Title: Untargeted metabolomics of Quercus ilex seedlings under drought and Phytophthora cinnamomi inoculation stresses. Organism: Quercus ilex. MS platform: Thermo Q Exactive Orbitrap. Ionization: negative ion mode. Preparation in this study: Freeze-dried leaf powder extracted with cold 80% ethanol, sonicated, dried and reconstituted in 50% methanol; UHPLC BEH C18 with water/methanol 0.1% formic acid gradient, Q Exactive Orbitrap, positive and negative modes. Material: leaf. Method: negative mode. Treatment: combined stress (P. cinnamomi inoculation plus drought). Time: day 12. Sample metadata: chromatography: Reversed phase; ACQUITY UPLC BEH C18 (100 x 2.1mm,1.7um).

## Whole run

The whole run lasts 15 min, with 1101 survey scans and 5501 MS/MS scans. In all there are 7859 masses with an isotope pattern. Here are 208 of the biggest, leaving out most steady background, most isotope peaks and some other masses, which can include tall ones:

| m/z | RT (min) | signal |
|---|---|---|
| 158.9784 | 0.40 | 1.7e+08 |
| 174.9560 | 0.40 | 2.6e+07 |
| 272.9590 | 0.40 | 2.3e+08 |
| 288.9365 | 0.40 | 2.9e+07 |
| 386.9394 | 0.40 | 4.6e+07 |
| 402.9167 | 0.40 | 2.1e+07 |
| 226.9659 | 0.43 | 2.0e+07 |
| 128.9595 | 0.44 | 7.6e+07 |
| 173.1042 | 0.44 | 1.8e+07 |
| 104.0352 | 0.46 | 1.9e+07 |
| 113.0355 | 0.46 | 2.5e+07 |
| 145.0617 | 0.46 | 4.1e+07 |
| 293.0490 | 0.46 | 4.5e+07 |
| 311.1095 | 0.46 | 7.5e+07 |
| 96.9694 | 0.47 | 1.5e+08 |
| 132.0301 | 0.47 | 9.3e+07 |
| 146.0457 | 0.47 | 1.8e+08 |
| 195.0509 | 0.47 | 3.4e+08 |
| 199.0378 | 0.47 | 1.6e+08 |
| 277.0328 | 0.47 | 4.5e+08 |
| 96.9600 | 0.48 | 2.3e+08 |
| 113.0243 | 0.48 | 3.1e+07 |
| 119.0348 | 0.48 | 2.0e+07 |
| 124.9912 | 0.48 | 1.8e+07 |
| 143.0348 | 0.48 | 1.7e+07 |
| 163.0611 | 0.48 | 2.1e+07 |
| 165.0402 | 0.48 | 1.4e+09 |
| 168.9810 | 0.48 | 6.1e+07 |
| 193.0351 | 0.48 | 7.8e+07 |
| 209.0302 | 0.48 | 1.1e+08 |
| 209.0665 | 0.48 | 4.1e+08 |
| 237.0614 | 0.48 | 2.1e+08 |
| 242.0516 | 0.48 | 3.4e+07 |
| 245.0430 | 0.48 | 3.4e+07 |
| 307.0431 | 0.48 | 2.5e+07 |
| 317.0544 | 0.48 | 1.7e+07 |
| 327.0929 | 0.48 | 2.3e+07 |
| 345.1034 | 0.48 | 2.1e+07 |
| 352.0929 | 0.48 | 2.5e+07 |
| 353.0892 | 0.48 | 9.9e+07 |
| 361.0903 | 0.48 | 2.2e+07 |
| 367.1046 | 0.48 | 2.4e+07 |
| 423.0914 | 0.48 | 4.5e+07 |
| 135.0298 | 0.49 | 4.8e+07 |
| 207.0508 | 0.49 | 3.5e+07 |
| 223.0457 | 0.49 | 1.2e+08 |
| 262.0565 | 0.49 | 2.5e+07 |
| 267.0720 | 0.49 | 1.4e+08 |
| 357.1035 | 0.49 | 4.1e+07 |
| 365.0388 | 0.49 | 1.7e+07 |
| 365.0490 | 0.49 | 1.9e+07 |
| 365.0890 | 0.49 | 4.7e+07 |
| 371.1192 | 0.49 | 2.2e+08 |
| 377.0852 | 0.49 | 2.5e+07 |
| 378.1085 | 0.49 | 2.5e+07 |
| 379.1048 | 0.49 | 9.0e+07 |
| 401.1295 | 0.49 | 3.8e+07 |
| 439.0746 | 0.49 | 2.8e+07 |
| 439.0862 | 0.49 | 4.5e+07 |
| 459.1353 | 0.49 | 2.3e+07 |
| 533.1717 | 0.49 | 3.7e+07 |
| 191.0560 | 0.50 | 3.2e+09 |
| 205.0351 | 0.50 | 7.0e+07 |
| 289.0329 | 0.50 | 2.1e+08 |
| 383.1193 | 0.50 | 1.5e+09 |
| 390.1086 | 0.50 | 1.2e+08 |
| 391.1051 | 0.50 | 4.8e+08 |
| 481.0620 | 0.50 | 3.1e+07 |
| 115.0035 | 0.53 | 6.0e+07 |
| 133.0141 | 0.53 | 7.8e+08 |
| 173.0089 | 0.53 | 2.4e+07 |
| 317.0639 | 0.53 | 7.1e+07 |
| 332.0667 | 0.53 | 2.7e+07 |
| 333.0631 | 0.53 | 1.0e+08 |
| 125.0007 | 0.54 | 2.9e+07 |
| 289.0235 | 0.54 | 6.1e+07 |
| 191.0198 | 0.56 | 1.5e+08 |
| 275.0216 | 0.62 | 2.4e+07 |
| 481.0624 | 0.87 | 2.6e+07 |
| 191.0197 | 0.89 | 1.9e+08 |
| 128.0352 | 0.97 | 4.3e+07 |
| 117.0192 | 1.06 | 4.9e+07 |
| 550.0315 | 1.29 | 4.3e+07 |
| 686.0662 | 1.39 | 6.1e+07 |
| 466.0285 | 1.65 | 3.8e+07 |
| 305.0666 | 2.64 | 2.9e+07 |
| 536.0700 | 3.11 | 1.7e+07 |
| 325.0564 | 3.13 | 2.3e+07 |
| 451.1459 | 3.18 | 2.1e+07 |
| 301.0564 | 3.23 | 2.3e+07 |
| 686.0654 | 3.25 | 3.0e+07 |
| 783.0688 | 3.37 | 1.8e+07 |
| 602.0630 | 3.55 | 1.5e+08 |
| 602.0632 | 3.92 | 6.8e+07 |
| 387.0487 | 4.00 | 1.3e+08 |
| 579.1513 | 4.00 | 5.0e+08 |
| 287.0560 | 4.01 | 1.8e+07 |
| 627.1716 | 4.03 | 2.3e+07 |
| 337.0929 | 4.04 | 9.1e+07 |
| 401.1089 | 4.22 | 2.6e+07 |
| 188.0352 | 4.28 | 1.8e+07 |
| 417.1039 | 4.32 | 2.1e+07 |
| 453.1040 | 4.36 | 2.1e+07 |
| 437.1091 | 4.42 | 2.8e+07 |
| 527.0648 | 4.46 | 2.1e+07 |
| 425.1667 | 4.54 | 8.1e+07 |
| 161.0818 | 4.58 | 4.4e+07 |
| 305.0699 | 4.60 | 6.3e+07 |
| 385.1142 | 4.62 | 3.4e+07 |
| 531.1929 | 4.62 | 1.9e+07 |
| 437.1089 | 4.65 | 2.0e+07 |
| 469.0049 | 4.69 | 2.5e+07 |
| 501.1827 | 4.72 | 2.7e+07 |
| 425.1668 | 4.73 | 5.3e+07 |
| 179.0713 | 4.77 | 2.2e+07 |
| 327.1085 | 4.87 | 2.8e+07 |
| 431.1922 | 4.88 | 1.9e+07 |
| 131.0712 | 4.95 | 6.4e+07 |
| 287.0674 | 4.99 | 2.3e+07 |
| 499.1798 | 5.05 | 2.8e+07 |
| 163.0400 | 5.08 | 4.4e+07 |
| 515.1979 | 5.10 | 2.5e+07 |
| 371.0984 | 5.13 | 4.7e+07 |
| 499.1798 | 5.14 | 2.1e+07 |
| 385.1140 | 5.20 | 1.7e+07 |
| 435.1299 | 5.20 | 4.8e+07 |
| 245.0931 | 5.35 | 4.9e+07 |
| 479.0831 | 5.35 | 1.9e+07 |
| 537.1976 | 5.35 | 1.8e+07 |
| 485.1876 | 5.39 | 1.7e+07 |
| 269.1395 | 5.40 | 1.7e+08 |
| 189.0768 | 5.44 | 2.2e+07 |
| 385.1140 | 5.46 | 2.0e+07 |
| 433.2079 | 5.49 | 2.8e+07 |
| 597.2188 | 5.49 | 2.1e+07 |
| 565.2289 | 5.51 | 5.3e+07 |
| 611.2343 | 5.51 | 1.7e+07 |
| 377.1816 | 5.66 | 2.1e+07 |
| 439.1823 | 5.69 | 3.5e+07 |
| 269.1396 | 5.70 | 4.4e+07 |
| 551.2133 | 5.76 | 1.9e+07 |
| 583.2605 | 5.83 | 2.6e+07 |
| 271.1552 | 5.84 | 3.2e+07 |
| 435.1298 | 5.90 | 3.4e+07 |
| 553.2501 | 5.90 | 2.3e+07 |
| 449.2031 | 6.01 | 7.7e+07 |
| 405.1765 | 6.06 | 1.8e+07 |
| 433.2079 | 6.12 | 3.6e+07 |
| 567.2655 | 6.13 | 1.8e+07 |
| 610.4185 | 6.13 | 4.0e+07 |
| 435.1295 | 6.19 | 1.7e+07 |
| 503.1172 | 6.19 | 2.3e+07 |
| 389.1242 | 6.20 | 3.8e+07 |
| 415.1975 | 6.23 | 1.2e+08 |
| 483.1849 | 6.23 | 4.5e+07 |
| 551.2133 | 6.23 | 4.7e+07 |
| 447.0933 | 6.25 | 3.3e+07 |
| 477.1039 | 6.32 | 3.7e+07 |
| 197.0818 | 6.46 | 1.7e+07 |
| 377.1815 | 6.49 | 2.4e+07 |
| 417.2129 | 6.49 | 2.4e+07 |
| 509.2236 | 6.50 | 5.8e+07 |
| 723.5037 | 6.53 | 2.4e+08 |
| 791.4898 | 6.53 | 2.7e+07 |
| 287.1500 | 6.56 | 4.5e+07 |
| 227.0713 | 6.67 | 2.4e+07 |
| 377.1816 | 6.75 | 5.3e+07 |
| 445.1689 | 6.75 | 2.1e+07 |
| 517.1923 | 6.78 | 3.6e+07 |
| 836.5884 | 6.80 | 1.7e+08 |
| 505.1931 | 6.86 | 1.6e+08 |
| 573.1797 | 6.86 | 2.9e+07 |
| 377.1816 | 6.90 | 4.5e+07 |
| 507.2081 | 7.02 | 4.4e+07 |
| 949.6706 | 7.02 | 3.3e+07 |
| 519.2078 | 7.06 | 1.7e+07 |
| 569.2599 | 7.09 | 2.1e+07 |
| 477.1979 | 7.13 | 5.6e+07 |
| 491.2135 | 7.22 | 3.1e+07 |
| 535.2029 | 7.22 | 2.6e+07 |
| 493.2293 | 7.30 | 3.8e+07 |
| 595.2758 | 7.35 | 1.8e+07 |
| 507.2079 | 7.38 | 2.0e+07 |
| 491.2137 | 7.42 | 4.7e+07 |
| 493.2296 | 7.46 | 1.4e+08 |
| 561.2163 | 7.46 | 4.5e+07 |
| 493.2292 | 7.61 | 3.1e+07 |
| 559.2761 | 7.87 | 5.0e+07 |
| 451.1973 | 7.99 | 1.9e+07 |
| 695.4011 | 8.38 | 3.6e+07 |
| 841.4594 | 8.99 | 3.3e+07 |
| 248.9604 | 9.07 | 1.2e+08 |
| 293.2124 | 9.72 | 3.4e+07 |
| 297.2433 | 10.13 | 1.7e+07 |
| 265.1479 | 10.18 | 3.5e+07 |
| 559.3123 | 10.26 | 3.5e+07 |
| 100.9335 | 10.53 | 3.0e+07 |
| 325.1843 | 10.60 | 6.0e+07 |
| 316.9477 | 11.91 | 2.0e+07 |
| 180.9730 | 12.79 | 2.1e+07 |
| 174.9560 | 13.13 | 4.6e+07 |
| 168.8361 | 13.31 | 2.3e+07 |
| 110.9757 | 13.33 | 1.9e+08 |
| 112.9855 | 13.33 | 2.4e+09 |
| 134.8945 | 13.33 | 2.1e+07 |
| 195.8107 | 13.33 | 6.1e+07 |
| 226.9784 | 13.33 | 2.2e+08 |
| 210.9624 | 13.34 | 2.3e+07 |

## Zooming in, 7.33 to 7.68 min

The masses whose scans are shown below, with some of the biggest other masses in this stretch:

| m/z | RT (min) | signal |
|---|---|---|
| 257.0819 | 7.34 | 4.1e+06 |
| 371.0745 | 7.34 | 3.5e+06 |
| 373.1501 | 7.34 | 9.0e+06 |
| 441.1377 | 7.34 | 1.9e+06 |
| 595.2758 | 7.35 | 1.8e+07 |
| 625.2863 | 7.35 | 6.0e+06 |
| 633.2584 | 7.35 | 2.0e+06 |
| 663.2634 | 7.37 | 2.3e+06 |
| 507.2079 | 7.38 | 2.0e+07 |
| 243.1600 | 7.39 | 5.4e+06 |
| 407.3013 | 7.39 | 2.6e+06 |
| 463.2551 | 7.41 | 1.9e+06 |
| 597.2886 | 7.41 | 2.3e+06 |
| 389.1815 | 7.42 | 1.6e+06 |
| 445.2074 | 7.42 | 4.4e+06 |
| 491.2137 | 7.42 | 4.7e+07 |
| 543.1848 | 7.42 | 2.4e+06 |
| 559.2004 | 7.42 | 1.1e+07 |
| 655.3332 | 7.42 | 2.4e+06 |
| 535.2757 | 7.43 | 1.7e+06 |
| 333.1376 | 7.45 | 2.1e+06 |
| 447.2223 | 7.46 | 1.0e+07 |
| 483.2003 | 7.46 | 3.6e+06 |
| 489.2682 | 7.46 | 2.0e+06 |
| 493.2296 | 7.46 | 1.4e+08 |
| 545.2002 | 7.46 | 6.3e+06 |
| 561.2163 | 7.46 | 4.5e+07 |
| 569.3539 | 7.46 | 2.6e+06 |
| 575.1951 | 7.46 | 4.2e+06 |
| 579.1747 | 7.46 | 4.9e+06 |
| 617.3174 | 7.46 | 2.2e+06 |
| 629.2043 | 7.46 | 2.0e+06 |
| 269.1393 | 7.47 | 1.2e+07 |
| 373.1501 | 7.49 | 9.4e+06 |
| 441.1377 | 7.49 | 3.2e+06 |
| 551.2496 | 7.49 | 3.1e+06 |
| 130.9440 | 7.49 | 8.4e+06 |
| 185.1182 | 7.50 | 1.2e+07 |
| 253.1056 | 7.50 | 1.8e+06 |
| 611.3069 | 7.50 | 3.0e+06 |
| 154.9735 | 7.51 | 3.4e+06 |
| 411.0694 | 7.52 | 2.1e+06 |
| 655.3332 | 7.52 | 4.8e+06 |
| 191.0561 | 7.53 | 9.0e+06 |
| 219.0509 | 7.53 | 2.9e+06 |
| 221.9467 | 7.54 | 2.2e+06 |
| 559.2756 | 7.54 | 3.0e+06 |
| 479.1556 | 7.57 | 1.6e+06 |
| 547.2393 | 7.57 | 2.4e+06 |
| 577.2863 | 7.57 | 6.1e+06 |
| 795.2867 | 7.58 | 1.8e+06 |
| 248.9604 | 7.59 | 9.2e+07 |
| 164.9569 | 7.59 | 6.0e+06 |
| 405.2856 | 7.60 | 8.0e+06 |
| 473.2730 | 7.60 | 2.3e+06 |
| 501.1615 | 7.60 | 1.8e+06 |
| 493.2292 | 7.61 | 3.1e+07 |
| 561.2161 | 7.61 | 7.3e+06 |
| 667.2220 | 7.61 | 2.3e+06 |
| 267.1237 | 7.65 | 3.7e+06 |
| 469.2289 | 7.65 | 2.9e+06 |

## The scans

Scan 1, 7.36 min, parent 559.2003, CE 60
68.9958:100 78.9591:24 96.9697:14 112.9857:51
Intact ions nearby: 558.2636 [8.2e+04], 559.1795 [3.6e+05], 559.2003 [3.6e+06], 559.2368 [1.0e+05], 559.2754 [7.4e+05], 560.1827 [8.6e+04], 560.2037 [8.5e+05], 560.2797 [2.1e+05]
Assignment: The ion is C23H36NaO14-. Another ion of the same compound would help confirm this.
Peaks: 68.9958: CH2NaO2-; 112.9857: C2H2NaO4-

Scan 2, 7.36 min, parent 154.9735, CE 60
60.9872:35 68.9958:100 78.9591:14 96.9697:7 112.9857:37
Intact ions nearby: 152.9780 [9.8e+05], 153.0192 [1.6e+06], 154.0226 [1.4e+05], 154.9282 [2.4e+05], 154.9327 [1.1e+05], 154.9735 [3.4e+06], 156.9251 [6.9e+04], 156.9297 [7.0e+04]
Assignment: Reads as inorganic or metal-containing ion.

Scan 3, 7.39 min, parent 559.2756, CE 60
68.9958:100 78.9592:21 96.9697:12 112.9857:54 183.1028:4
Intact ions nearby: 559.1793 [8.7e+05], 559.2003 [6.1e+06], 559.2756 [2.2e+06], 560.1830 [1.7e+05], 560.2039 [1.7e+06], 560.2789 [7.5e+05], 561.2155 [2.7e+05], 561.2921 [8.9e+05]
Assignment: Ion formula probably C27H43O12-. A better scan would help confirm this. Some main peaks are unassigned, so the spectrum may be mixed. The spectrum may be mixed.

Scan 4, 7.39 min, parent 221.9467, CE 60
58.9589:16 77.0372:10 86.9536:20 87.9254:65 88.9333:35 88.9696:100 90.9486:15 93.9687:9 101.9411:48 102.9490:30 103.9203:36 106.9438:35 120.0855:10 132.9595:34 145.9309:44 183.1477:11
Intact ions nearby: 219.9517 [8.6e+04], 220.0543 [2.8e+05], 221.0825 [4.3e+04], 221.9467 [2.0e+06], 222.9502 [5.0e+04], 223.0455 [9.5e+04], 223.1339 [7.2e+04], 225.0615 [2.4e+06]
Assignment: Reads as inorganic or metal-containing ion.

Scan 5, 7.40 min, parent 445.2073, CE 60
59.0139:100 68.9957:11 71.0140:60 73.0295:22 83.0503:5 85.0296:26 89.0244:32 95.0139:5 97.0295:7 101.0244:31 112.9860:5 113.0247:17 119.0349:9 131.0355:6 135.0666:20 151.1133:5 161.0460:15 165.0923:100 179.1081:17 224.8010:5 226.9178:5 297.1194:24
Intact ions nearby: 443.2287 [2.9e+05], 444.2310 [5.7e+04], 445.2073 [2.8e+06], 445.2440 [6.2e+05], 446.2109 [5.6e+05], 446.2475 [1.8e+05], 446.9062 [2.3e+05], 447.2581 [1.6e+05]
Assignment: The ion is C21H33O10-.
Peaks: 59.0139: C2H3O2-; 71.0140: C3H3O2-; 73.0295: C3H5O2-; 83.0503: C5H7O-; 85.0296: C4H5O2-; 89.0244: C3H5O3-; 95.0139: C5H3O2-; 97.0295: C5H5O2-; 101.0244: C4H5O3-; 113.0247: C5H5O3-; 119.0349: C4H7O4-; 131.0355: C5H7O4-; 135.0666: C5H11O4-; 151.1133: C10H15O-; 161.0460: C6H9O5-; 165.0923: C10H13O2-; 179.1081: C11H15O2-; 297.1194: C11H21O9-

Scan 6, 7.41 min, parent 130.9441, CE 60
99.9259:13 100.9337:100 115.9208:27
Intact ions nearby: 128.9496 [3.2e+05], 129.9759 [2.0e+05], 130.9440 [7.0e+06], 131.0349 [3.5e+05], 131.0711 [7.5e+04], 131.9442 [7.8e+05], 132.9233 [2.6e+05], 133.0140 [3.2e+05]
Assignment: Reads as inorganic or metal-containing ion.

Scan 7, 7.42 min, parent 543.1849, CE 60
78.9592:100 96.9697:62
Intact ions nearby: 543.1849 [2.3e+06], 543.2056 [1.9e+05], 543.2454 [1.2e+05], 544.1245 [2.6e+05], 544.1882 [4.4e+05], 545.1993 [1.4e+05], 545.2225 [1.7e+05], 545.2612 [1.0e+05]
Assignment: Ion formula probably C21H36O14P-.
Peaks: 78.9592: O3P-; 96.9697: H2O4P-

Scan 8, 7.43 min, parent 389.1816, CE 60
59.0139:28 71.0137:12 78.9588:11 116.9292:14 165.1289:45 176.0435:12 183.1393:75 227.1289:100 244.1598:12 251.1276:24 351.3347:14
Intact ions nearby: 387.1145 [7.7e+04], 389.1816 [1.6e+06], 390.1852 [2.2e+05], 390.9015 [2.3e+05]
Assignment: Likely formula C18H30O9 ([M-H]-, ion C18H29O9-).
Peaks: 59.0139: C2H3O2-; 71.0137: C3H3O2-; 165.1289: C11H17O-; 183.1393: C11H19O2-; 227.1289: C12H19O4-

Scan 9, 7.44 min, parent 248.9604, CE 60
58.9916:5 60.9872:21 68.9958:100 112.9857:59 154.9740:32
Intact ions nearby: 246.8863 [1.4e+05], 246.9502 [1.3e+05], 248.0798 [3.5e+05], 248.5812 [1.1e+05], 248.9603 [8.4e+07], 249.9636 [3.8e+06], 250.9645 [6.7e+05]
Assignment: Reads as inorganic or metal-containing ion.

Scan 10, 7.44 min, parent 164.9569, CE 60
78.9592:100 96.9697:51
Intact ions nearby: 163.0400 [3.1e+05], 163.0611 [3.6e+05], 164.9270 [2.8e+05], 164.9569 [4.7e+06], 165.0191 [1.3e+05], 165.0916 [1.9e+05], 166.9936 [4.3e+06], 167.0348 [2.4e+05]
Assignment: Tentatively dihydroxymethyl dihydrogen phosphate, O=P(O)(O)OC(O)O (CH5O6P, [M+Na-2H]-). Another ion of the same compound would help confirm this.
Peaks: 78.9592: O3P- (loss of CH3NaO3); 96.9697: H2O4P- (loss of CHNaO2)

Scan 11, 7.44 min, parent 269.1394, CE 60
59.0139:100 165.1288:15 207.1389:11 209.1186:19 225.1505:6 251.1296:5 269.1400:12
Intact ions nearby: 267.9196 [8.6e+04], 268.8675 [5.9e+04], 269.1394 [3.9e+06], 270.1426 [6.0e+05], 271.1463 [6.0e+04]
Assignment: The ion is C14H21O5-.
Peaks: 59.0139: C2H3O2-; 165.1288: C11H17O-; 207.1389: C13H19O2- (loss of CH2O3); 209.1186: C12H17O3- (loss of C2H4O2); 225.1505: C13H21O3- (loss of CO2); 251.1296: C14H19O4- (loss of H2O); 269.1400: C14H21O5- (precursor)

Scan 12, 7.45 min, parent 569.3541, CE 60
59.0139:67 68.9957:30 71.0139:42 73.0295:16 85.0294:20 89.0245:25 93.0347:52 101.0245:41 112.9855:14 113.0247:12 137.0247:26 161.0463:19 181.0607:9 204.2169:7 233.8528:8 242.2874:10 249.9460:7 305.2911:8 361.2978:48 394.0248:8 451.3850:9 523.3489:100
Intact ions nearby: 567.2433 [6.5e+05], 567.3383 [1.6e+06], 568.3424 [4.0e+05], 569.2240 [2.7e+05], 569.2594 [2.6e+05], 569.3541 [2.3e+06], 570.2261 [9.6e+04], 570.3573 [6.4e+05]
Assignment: The ion is C27H53O12-.
Peaks: 59.0139: C2H3O2-; 71.0139: C3H3O2-; 73.0295: C3H5O2-; 85.0294: C4H5O2-; 89.0245: C3H5O3-; 93.0347: C6H5O-; 101.0245: C4H5O3-; 113.0247: C5H5O3-; 137.0247: C7H5O3-; 161.0463: C6H9O5-; 523.3489: C26H51O10- (loss of CH2O2)

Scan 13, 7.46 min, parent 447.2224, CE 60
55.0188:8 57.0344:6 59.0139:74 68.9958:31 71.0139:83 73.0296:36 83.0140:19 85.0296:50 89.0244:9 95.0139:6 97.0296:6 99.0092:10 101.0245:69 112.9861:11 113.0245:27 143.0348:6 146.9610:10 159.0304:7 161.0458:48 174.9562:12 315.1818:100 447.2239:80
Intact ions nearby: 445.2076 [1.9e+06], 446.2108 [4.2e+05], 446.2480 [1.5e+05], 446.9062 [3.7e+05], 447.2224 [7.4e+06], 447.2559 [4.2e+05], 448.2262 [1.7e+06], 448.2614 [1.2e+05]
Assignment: The ion is C21H35O10-. Likely class: Prenol lipids.
Peaks: 55.0188: C3H3O-; 57.0344: C3H5O-; 59.0139: C2H3O2-; 71.0139: C3H3O2-; 73.0296: C3H5O2-; 83.0140: C4H3O2-; 85.0296: C4H5O2-; 89.0244: C3H5O3-; 95.0139: C5H3O2-; 97.0296: C5H5O2-; 99.0092: C4H3O3-; 101.0245: C4H5O3-; 113.0245: C5H5O3-; 143.0348: C6H7O4-; 159.0304: C6H7O5-; 161.0458: C6H9O5-; 315.1818: C16H27O6-; 447.2239: C21H35O10- (precursor)

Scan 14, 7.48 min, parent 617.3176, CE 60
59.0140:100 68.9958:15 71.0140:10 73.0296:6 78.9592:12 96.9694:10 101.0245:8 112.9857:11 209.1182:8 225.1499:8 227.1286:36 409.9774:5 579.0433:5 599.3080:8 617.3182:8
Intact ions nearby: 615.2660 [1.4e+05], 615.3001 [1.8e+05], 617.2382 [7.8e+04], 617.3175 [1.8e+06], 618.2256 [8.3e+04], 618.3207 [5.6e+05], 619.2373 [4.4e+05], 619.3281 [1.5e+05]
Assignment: Ion formula probably C30H49O13-.
Peaks: 59.0140: C2H3O2-; 71.0140: C3H3O2-; 73.0296: C3H5O2-; 101.0245: C4H5O3-; 209.1182: C12H17O3-; 225.1499: C13H21O3-; 227.1286: C12H19O4-; 599.3080: C30H47O12- (loss of H2O); 617.3182: C30H49O13- (precursor)

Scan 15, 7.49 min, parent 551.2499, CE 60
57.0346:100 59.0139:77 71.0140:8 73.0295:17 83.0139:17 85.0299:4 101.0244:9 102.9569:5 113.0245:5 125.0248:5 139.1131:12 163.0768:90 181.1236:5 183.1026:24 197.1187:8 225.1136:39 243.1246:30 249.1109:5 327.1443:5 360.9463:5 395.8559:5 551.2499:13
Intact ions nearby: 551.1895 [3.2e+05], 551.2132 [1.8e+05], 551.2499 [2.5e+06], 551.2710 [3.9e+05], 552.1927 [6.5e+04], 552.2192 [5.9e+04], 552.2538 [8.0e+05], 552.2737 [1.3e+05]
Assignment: The ion is C28H39O11-.
Peaks: 57.0346: C3H5O-; 59.0139: C2H3O2-; 71.0140: C3H3O2-; 73.0295: C3H5O2-; 83.0139: C4H3O2-; 85.0299: C4H5O2-; 101.0244: C4H5O3-; 113.0245: C5H5O3-; 125.0248: C6H5O3-; 139.1131: C9H15O-; 163.0768: C10H11O2-; 181.1236: C11H17O2-; 183.1026: C10H15O3-; 197.1187: C11H17O3-; 225.1136: C12H17O4-; 243.1246: C12H19O5-; 327.1443: C16H23O7-; 551.2499: C28H39O11- (precursor)

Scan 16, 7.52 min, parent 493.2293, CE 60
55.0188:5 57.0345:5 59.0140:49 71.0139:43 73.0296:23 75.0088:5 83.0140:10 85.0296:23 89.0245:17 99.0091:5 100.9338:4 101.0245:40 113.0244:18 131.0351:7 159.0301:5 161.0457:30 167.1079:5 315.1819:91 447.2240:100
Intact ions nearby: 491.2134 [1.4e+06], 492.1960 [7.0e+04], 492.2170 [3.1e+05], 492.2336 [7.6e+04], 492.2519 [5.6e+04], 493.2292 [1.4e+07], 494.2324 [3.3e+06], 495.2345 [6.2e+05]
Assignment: Elutes with scan 13, and together they fit one molecule, C21H36O10, as [M-H]- there and [M+HCOO]- here. That would make the ion C22H37O12-.
Peaks: 55.0188: C3H3O-; 57.0345: C3H5O-; 59.0140: C2H3O2-; 71.0139: C3H3O2-; 73.0296: C3H5O2-; 75.0088: C2H3O3-; 83.0140: C4H3O2-; 85.0296: C4H5O2-; 89.0245: C3H5O3-; 99.0091: C4H3O3-; 101.0245: C4H5O3-; 113.0244: C5H5O3-; 131.0351: C5H7O4-; 159.0301: C6H7O5-; 161.0457: C6H9O5-; 167.1079: C10H15O2-; 315.1819: C16H27O6-; 447.2240: C21H35O10- (loss of CH2O2)

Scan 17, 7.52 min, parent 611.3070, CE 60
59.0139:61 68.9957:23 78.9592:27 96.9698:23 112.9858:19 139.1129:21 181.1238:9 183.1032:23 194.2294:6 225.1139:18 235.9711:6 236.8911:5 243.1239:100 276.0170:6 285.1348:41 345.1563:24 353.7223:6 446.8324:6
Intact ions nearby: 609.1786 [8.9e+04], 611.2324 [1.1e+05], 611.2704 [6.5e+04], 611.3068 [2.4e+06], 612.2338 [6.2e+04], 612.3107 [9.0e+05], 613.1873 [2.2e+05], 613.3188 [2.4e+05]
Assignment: Small ions: 139.1129 C9H15O-, 59.0139 C2H3O2-.

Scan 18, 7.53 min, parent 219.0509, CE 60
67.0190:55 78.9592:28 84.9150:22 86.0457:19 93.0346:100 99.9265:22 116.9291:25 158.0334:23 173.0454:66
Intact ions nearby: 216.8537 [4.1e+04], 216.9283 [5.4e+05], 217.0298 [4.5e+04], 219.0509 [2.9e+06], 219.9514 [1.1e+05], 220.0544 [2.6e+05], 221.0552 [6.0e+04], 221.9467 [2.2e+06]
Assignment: The ion is C8H11O7-. Likely class: Organooxygen compounds.
Peaks: 67.0190: C4H3O-; 93.0346: C6H5O-; 173.0454: C7H9O5- (loss of CH2O2)

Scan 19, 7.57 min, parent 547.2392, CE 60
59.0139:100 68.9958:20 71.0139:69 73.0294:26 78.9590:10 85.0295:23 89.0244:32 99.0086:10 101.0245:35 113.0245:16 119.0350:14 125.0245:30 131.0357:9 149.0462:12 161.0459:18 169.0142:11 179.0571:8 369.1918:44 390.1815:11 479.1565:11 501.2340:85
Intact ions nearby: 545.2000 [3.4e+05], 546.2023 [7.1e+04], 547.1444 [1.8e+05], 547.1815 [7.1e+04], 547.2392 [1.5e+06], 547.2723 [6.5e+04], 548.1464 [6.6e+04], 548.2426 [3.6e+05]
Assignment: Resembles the [M+HCOO]- spectrum of [(1S,5R)-6,6-Dimethylbicyclo[3.1.1]hept-2-en-2-yl]methyl 6-O-alpha-L-arabinopyranosyl-beta-D-glucopyranoside (CC1(C)C2CC=C(COC3OC(COC4OCC(O)C(O)C4O)C(O)C(O)C3O)C1C2, m/z 491.2134); the precursor differs by +C3H4O. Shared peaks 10, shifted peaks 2. Likely C24H38O11, observed as [M+HCOO]-. The link is tentative.
Peaks: 59.0139: C2H3O2-; 71.0139: C3H3O2-; 73.0294: C3H5O2-; 85.0295: C4H5O2-; 89.0244: C3H5O3-; 101.0245: C4H5O3-; 113.0245: C5H5O3-; 131.0357: C5H7O4-; 149.0462: C5H9O5-; 161.0459: C6H9O5-; 369.1918: C19H29O7-; 501.2340: C24H37O11- (loss of CH2O2)

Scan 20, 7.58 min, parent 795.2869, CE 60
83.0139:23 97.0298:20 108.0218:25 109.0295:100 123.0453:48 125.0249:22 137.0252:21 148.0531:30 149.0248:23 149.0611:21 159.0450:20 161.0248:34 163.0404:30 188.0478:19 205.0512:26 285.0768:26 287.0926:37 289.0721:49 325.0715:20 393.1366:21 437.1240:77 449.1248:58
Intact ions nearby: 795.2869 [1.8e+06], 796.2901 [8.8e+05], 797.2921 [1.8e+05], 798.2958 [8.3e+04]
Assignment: Small ions: 125.0249 C6H5O3-, 123.0453 C7H7O2-, 109.0295 C6H5O2-, 97.0298 C5H5O2-, 83.0139 C4H3O2-.

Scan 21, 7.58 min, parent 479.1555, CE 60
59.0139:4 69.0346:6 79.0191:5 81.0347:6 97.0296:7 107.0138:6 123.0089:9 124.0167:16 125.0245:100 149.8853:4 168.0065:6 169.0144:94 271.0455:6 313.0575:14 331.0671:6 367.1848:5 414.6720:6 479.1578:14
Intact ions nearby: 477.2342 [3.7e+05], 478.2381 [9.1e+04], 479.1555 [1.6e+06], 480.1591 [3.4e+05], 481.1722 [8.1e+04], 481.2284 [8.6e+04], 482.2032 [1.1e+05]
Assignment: Likely formula C23H28O11 ([M-H]-, ion C23H27O11-).
Peaks: 59.0139: C2H3O2-; 69.0346: C4H5O-; 79.0191: C5H3O-; 81.0347: C5H5O-; 97.0296: C5H5O2-; 124.0167: C6H4O3-•; 125.0245: C6H5O3-; 169.0144: C7H5O5-; 271.0455: C11H11O8-; 313.0575: C13H13O9-; 331.0671: C13H15O10-; 479.1578: C23H27O11- (precursor)

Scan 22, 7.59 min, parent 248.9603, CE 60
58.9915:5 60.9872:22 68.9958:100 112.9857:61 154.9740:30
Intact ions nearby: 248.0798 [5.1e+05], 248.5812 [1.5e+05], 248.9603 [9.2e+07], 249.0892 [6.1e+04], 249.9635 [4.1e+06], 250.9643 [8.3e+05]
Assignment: The ion is C4F6NaO4-. Another ion of the same compound would help confirm this.
Peaks: 68.9958: CF3-; 112.9857: C2F3O2-; 154.9740: C2F4NaO2- (loss of C2F2O2)

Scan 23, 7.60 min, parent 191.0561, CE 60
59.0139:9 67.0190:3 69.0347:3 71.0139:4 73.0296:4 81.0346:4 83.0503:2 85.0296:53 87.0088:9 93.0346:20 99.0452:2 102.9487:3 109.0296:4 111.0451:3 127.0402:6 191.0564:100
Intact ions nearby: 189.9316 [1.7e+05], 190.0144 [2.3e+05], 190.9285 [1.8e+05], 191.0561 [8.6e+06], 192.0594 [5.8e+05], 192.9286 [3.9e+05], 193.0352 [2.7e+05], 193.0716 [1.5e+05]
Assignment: Level 2: Quinic acid | C7H12O6 | [M-H]- | O=C(O)C1(O)CC(O)C(O)C(O)C1. (Organic oxygen compounds > Organooxygen compounds).
Peaks: 59.0139: C2H3O2- acetate or sugar cross-ring ion; 67.0190: C4H3O-; 69.0347: C4H5O-; 71.0139: C3H3O2-; 73.0296: C3H5O2-; 81.0346: C5H5O-; 83.0503: C5H7O-; 85.0296: C4H5O2-; 87.0088: C3H3O3-; 93.0346: C6H5O-; 99.0452: C5H7O2- (loss of C2H4O4); 109.0296: C6H5O2-; 111.0451: C6H7O2- (loss of CH4O4); 127.0402: C6H7O3- (loss of CH2O2 + H2O); 191.0564: C7H11O6- (precursor)

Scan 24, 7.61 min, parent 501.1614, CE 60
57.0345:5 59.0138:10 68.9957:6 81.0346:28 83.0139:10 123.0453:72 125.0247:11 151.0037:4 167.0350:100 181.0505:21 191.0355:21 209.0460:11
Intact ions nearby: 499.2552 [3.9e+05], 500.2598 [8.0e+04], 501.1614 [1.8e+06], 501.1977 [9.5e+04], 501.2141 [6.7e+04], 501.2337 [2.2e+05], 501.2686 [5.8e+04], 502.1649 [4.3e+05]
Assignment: The ion is C22H29O13-.
Peaks: 57.0345: C3H5O-; 59.0138: C2H3O2-; 81.0346: C5H5O-; 83.0139: C4H3O2-; 123.0453: C7H7O2-; 125.0247: C6H5O3-; 167.0350: C8H7O4-; 181.0505: C9H9O4-; 191.0355: C10H7O4-; 209.0460: C10H9O5-

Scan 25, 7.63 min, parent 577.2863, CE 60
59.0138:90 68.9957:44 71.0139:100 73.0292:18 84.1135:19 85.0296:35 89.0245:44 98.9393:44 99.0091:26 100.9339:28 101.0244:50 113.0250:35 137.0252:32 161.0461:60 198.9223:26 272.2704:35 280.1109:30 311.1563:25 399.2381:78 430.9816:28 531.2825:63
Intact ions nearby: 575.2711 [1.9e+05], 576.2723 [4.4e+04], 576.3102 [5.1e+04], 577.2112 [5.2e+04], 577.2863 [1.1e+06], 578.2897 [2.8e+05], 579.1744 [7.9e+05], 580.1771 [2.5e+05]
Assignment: The ion is C27H45O13-.
Peaks: 59.0138: C2H3O2-; 71.0139: C3H3O2-; 73.0292: C3H5O2-; 85.0296: C4H5O2-; 89.0245: C3H5O3-; 99.0091: C4H3O3-; 101.0244: C4H5O3-; 113.0250: C5H5O3-; 137.0252: C7H5O3-; 161.0461: C6H9O5-; 280.1109: C18H16O3-•; 399.2381: C21H35O7-; 531.2825: C26H43O11- (loss of CH2O2)

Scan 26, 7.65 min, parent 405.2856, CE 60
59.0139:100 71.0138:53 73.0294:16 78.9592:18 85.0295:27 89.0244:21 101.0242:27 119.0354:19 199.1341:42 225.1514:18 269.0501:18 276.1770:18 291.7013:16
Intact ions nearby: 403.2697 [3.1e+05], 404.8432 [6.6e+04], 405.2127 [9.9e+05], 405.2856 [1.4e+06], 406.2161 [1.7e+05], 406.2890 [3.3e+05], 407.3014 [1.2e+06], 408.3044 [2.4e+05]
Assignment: The ion is C21H41O7-.
Peaks: 59.0139: C2H3O2-; 71.0138: C3H3O2-; 73.0294: C3H5O2-; 85.0295: C4H5O2-; 89.0244: C3H5O3-; 101.0242: C4H5O3-; 119.0354: C4H7O4-; 199.1341: C11H19O3-

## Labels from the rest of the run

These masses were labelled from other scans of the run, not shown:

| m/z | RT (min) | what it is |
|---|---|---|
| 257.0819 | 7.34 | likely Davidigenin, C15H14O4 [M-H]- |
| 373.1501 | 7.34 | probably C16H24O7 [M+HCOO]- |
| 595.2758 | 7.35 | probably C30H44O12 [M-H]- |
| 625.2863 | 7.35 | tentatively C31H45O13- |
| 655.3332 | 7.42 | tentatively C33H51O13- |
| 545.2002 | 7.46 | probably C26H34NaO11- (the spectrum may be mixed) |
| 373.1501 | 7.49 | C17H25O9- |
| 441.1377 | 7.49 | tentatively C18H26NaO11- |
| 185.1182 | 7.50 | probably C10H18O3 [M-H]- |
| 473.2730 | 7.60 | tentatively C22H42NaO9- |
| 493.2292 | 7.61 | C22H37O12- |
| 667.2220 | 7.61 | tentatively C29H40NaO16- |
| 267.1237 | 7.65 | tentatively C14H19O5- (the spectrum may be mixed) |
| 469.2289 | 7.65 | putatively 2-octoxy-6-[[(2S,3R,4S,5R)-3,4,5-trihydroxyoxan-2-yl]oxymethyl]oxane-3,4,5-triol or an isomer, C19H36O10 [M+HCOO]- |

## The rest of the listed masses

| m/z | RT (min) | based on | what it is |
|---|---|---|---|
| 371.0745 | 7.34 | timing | probably [M+CF3COO]- of the molecule that gives 257.0819 (likely Davidigenin) |
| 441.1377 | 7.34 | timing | probably [M+HCOO+HCOONa]- of the molecule that gives 373.1501 (C16H24O7) |
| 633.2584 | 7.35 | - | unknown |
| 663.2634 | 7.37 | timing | probably [M-H+HCOONa]- of the molecule that gives 595.2758 (C30H44O12) |
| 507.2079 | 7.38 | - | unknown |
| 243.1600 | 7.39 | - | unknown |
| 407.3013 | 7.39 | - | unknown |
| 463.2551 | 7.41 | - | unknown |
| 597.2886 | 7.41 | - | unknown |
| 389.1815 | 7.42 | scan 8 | probably C18H30O9 [M-H]- |
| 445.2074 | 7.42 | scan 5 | C21H33O10-, which with 491.2137 fits [M-H]- of C21H34O10 |
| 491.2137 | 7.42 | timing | probably [M+HCOO]- of the molecule that gives 445.2074 (C21H34O10) |
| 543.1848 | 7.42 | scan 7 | tentatively C21H36O14P- |
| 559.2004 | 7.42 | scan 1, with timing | probably C23H36NaO14-, though it may just be [M+CF3COO]- of the molecule that gives 445.2074 (C21H34O10) |
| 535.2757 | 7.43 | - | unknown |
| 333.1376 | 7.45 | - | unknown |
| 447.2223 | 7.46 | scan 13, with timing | C21H35O10-, probably an in-source fragment of the molecule that gives 493.2296 (C21H36O10) |
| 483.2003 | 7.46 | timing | probably [M+Cl]- of the molecule that gives 493.2296 (C21H36O10) |
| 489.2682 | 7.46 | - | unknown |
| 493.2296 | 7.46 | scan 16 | C22H37O12-, which with 483.2003, 561.2163 and 447.2223 fits [M+HCOO]- of C21H36O10 |
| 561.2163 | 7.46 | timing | probably [M+HCOO+HCOONa]- of the molecule that gives 493.2296 (C21H36O10) |
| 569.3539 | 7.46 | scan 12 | C27H53O12- |
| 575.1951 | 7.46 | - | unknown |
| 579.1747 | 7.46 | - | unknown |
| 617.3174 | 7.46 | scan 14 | tentatively C30H49O13- |
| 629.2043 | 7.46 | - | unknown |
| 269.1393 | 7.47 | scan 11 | C14H21O5- |
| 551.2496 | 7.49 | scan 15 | C28H39O11- |
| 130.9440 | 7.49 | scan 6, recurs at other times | probably an inorganic or metal-containing ion (perhaps background, or a peak's tail) |
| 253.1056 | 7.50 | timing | probably [M-H+HCOONa]- of the molecule that gives 185.1182 (C10H18O3) |
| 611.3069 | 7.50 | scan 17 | unknown |
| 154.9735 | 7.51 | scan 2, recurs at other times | probably an inorganic or metal-containing ion (perhaps background, or a peak's tail) |
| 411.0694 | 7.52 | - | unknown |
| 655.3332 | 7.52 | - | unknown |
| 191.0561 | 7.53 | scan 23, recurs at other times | putatively Quinic acid, C7H12O6 [M-H]- (perhaps background, or a peak's tail) |
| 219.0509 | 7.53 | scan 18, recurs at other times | C8H11O7- (perhaps background, or a peak's tail) |
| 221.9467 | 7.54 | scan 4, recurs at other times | probably an inorganic or metal-containing ion (perhaps background, or a peak's tail) |
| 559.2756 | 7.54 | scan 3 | tentatively C27H43O12- (the spectrum may be mixed) |
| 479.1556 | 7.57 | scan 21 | probably C23H28O11 [M-H]- |
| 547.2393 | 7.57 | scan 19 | probably C24H38O11 [M+HCOO]- |
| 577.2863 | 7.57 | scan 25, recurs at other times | C27H45O13- (perhaps background, or a peak's tail) |
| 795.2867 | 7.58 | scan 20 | unknown |
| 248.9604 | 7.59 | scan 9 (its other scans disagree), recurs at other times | probably an inorganic or metal-containing ion (perhaps background, or a peak's tail) |
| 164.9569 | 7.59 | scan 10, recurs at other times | tentatively dihydroxymethyl dihydrogen phosphate, CH5O6P [M+Na-2H]- (perhaps background, or a peak's tail) |
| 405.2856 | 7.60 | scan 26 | C21H41O7- |
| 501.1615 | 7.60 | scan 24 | C22H29O13- |
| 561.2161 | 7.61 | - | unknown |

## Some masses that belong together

- At 7.34 min, 2 masses probably come from one molecule, likely Davidigenin (C15H14O4): 257.0819 [M-H]- and 371.0745 [M+CF3COO]-.
- At 7.34 min, 2 masses probably come from one molecule, C16H24O7: 373.1501 [M+HCOO]- and 441.1377 [M+HCOO+HCOONa]-.
- At 7.35 min, 2 masses probably come from one molecule, C30H44O12: 595.2758 [M-H]- and 663.2634 [M-H+HCOONa]-.
- At 7.42 min, 2 masses probably come from one molecule, C21H34O10: 445.2074 [M-H]- and 491.2137 [M+HCOO]-.
- At 7.46 min, 4 masses probably come from one molecule, C21H36O10: 493.2296 [M+HCOO]-, 483.2003 [M+Cl]-, 561.2163 [M+HCOO+HCOONa]- and 447.2223 fragment.
- At 7.50 min, 2 masses probably come from one molecule, C10H18O3: 185.1182 [M-H]- and 253.1056 [M-H+HCOONa]-.